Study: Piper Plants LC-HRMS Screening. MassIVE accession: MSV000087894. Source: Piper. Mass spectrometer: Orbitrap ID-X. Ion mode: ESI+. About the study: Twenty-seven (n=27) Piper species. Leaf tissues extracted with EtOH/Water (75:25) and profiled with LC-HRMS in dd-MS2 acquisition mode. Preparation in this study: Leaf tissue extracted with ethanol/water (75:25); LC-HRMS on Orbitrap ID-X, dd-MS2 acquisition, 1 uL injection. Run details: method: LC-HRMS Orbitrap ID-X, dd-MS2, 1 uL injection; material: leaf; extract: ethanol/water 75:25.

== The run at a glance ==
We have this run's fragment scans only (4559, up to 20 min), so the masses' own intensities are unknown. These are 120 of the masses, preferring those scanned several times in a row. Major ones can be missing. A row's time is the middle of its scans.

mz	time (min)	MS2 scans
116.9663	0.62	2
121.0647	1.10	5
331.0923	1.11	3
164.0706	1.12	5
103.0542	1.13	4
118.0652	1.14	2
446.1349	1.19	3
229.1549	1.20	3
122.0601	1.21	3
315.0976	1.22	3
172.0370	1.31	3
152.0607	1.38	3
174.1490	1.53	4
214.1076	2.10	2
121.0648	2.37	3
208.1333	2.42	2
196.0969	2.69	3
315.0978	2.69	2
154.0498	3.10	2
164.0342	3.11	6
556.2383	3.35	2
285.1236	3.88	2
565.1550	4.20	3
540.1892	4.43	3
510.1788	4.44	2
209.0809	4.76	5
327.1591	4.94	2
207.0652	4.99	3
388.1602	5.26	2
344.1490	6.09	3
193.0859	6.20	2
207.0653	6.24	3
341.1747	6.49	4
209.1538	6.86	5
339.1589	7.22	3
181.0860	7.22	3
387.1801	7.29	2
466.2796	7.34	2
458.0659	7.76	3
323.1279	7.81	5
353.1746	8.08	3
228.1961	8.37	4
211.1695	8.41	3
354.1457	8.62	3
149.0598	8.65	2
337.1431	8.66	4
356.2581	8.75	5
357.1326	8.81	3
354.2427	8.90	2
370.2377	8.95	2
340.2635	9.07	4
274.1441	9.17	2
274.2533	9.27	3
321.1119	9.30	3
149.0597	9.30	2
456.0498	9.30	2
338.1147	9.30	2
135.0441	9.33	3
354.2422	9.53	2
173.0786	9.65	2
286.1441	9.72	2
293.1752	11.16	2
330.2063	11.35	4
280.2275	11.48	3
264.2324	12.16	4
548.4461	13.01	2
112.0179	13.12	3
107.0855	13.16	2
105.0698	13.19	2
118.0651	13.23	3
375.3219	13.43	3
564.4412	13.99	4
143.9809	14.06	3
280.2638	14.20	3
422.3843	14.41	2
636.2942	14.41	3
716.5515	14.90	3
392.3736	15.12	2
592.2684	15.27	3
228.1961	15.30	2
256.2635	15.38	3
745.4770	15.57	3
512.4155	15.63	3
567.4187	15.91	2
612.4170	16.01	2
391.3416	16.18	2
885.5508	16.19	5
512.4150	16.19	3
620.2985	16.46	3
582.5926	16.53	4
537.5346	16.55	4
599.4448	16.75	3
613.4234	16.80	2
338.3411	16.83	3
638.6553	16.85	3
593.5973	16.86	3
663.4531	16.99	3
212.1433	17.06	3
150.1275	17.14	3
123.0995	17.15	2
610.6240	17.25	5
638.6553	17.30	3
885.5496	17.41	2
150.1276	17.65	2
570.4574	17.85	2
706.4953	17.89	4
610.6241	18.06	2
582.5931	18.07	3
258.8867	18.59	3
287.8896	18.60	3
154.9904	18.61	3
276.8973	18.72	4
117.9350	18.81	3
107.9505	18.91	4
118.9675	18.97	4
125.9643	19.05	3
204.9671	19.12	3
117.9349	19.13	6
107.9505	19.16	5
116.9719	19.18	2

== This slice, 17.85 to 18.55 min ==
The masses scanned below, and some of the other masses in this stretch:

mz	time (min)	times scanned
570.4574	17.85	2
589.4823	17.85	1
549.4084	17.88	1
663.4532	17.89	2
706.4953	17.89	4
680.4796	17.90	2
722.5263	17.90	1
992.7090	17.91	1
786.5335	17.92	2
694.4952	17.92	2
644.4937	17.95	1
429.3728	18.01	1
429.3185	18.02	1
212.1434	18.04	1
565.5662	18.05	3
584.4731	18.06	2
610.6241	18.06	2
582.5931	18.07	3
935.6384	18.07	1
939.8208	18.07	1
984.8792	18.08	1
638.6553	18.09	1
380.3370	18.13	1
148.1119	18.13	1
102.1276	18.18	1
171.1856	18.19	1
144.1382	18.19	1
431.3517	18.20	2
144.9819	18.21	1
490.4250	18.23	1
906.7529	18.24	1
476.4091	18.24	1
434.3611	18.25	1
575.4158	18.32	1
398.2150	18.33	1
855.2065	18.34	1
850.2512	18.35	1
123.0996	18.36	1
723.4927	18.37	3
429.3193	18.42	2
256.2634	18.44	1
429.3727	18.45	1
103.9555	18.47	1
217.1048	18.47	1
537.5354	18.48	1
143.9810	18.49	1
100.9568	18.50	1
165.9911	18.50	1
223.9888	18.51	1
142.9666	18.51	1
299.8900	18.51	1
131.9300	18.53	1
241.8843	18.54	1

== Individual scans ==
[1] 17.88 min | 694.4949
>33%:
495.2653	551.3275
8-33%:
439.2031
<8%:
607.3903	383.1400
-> Tentative formulas, best first: C43H69NO4P+, score 0.09. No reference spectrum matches.

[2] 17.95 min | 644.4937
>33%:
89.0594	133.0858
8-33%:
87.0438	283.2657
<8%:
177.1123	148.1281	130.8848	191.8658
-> C32H70NO11+; most likely C32H66O11 as [M+NH4]+. No structure assigned.
Annotated peaks: 87.0438 C4H7O2+; 89.0594 C4H9O2+; 133.0858 C6H13O3+; 177.1123 C8H17O4+
Ranked candidates for C32H66O11 [M+NH4]+: 24% CCCCCCCCCCCCOCCOCCOCCOCCOCCOCCOCCOCCOCCOCCO; 6% CC(C)CC(C)CC(CC(C)C)OCCOCCOCCOCCOCCOCCOCCOCCOCCOCCO; 4% CCCCCCCCCCC(C)OCCOCCOCCOCCOCCOCCOCCOCCOCCOCCO (in silico); 66% something else

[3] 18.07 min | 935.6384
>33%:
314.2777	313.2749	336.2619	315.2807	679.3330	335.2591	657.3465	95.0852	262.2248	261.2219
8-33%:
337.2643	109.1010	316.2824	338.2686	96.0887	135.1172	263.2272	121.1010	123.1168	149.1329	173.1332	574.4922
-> Small ions: 123.1168 C9H15+, 121.1010 C9H13+, 109.1010 C8H13+, 95.0852 C7H11+. No formula scored well. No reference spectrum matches.

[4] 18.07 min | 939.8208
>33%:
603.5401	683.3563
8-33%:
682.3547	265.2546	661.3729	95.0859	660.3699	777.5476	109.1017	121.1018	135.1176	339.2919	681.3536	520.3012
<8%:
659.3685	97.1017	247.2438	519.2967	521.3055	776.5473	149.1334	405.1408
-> Ion formula probably C57H111O9+. This scan alone may not settle the call.

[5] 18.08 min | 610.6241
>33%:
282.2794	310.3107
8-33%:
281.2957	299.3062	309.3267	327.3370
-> Ion formula probably C38H80N3O2+. This ion alone may not settle the call.
Annotated peaks: 281.2957 C18H37N2+; 282.2794 C18H36NO+; 299.3062 C18H39N2O+; 309.3267 C20H41N2+; 310.3107 C20H40NO+; 327.3370 C20H43N2O+

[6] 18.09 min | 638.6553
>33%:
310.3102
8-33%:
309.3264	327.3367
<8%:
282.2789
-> Tentative formulas, best first: C40H84N3O2+, score 0.41. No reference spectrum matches.

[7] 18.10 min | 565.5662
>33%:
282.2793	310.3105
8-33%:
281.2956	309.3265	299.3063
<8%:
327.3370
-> [M+H]+ of C36H72N2O2; probably N-[2-(hexadecanoylamino)ethyl]octadecanamide, CCCCCCCCCCCCCCCCCC(=O)NCCNC(=O)CCCCCCCCCCCCCCC or a near isomer. Likely class: Fatty Acyls.
Annotated peaks: 281.2956 C18H37N2+; 282.2793 C18H36NO+; 299.3063 C18H39N2O+; 309.3265 C20H41N2+; 310.3105 C20H40NO+; 327.3370 C20H43N2O+

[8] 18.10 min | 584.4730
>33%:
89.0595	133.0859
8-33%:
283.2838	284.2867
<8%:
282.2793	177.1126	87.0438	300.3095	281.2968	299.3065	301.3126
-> Tentatively CCCCCCCCCCCCCCOCCOCCOCCOCCOCCOCCOCCOCCO or a related isomer (C30H62O9, [M+NH4]+). Likely class: Organooxygen compounds.
Annotated peaks: 87.0438 C4H7O2+; 89.0595 C4H9O2+; 133.0859 C6H13O3+; 177.1126 C8H17O4+; 282.2793 C18H36NO+

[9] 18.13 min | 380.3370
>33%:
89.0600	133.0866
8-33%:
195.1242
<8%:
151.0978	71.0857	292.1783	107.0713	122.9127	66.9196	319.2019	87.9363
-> Ion formula probably C20H46NO5+. The call may need more than this one scan.

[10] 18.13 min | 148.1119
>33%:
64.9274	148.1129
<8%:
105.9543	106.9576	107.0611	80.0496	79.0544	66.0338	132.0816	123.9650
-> Ion formula probably C10H14N+. The call may need more than this one scan. Much of the strong signal is not assigned to this ion.

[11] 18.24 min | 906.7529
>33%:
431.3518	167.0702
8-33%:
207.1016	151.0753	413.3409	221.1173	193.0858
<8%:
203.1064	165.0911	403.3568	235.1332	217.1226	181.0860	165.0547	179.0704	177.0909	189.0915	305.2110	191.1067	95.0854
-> Small ions: 167.0702 C9H11O3+, 165.0911 C10H13O2+, 151.0753 C9H11O2+. No formula scored well. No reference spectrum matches.

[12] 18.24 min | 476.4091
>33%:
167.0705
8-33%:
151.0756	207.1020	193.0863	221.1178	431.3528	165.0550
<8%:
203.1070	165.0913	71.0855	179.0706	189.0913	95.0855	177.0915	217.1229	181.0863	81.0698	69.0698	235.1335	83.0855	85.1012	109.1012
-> Ion formula probably C30H54NO3+. The call may need more than this one scan.
Annotated peaks: 69.0698 C5H9+; 71.0855 C5H11+; 81.0698 C6H9+; 83.0855 C6H11+; 85.1012 C6H13+; 95.0855 C7H11+; 151.0756 C9H11O2+; 165.0550 C9H9O3+; 165.0913 C10H13O2+; 167.0705 C9H11O3+; 177.0915 C11H13O2+; 179.0706 C10H11O3+; 181.0863 C10H13O3+; 189.0913 C12H13O2+; 193.0863 C11H13O3+; 203.1070 C13H15O2+; 207.1020 C12H15O3+; 217.1229 C14H17O2+; 221.1178 C13H17O3+; 431.3528 C28H47O3+ (C2H7N lost)

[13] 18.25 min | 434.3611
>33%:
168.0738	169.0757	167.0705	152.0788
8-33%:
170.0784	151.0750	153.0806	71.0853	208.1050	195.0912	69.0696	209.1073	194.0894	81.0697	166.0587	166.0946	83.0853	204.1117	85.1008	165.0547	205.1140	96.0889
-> Small ions: 167.0705 C9H11O3+, 85.1008 C6H13+, 83.0853 C6H11+, 81.0697 C6H9+, 71.0853 C5H11+, 69.0696 C5H9+. No formula scored well. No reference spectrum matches.

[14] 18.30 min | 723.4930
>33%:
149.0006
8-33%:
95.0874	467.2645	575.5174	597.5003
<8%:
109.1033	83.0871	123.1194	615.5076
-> Ion formula probably C39H73NaO8P+.

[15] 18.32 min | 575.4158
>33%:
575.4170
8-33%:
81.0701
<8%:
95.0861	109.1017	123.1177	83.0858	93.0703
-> Small ions: 93.0703 C7H9+, 83.0858 C6H11+, 81.0701 C6H9+. No formula scored well. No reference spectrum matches.

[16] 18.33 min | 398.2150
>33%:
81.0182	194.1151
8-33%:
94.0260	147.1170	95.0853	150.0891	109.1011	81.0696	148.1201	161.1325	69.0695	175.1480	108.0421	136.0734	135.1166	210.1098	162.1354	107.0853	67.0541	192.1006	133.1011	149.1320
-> Small ions: 161.1325 C12H17+, 149.1320 C11H17+, 147.1170 C11H15+, 135.1166 C10H15+, 133.1011 C10H13+, 109.1011 C8H13+, 107.0853 C8H11+, 95.0853 C7H11+, 81.0696 C6H9+, 69.0695 C5H9+, 67.0541 C5H7+. Tentative formulas, best first: C18H33NNaO7+, score 0.20. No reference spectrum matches.

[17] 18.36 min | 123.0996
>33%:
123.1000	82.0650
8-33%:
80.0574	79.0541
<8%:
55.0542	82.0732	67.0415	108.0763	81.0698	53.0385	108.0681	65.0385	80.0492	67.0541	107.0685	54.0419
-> No formula scored well. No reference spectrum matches.

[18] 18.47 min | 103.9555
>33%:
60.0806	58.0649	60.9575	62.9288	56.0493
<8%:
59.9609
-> No formula scored well. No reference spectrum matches.

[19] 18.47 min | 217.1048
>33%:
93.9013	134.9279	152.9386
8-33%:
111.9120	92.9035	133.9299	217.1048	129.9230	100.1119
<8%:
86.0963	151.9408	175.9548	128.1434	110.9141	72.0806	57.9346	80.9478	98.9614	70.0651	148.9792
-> Reads as inorganic or metal-containing ion.

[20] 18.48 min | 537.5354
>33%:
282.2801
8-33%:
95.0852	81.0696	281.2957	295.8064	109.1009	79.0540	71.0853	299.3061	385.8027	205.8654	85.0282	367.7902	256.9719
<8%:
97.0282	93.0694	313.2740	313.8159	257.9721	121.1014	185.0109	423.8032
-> C34H69N2O2+; most likely C34H68N2O2 as [M+H]+. No structure assigned.

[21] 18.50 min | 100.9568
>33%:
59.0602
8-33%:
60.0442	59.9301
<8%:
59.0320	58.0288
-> No formula scored well. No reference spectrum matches.

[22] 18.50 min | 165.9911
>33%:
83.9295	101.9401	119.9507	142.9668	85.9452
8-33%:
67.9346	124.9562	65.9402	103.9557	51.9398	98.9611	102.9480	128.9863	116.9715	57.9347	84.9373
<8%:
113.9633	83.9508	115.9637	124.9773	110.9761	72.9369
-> Reads as inorganic or metal-containing ion.

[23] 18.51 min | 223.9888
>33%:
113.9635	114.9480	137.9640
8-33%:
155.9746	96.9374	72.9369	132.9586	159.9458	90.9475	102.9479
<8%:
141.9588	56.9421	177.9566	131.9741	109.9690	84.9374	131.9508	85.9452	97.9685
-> Reads as inorganic or metal-containing ion.

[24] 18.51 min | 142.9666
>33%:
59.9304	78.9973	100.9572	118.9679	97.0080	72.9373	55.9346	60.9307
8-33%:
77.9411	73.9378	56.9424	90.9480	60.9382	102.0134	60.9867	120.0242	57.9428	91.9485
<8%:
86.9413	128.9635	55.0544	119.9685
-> Reads as inorganic or metal-containing ion. This scan alone may not settle the call.

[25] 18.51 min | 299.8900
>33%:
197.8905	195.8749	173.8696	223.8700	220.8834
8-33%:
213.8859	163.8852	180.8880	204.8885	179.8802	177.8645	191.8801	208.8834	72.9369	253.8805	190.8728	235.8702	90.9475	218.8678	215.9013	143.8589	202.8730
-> Reads as inorganic or metal-containing ion.

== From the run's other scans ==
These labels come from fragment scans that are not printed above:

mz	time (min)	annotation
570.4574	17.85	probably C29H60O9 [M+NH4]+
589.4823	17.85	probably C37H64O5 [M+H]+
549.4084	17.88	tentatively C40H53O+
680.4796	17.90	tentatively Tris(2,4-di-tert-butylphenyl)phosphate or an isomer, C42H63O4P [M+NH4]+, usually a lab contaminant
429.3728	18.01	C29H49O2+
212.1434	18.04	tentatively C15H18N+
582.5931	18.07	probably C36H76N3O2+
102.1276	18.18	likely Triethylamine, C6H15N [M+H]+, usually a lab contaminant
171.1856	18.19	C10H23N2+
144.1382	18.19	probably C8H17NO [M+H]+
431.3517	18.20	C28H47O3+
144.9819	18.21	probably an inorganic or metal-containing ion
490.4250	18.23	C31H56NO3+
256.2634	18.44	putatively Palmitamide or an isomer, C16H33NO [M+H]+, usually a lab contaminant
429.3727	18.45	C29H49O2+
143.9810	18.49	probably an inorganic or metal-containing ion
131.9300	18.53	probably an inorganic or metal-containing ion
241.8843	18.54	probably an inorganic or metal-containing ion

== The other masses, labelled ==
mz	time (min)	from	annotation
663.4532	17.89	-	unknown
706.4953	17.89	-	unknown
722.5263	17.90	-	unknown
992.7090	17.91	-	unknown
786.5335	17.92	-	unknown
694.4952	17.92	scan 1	unknown
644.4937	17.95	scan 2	probably C32H66O11 [M+NH4]+
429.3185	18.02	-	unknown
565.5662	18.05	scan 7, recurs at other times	likely N-[2-(hexadecanoylamino)ethyl]octadecanamide or an isomer, C36H72N2O2 [M+H]+, usually a lab contaminant (perhaps background, or a peak's tail)
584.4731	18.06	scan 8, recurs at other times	tentatively CCCCCCCCCCCCCCOCCOCCOCCOCCOCCOCCOCCOCCO or an isomer, C30H62O9 [M+NH4]+, usually a lab contaminant (perhaps background, or a peak's tail)
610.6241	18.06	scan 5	tentatively C38H80N3O2+
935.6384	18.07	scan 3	unknown
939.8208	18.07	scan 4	tentatively C57H111O9+
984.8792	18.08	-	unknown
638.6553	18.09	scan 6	unknown
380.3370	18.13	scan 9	tentatively C20H46NO5+
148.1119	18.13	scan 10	tentatively C10H14N+ (the spectrum may be mixed)
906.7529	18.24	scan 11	unknown
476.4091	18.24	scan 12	tentatively C30H54NO3+
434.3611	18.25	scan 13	unknown
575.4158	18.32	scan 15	unknown
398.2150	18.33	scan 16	unknown
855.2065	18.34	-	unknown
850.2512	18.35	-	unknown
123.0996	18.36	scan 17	unknown
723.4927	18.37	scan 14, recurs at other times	tentatively C39H73NaO8P+ (perhaps background, or a peak's tail)
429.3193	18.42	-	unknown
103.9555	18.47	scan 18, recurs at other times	unknown (perhaps background, or a peak's tail)
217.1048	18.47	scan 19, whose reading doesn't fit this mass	unknown
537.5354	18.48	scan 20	probably C34H68N2O2 [M+H]+
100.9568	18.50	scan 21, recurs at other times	unknown (perhaps background, or a peak's tail)
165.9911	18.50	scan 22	probably an inorganic or metal-containing ion
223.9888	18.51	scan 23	probably an inorganic or metal-containing ion
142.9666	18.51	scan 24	probably an inorganic or metal-containing ion
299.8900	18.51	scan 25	probably an inorganic or metal-containing ion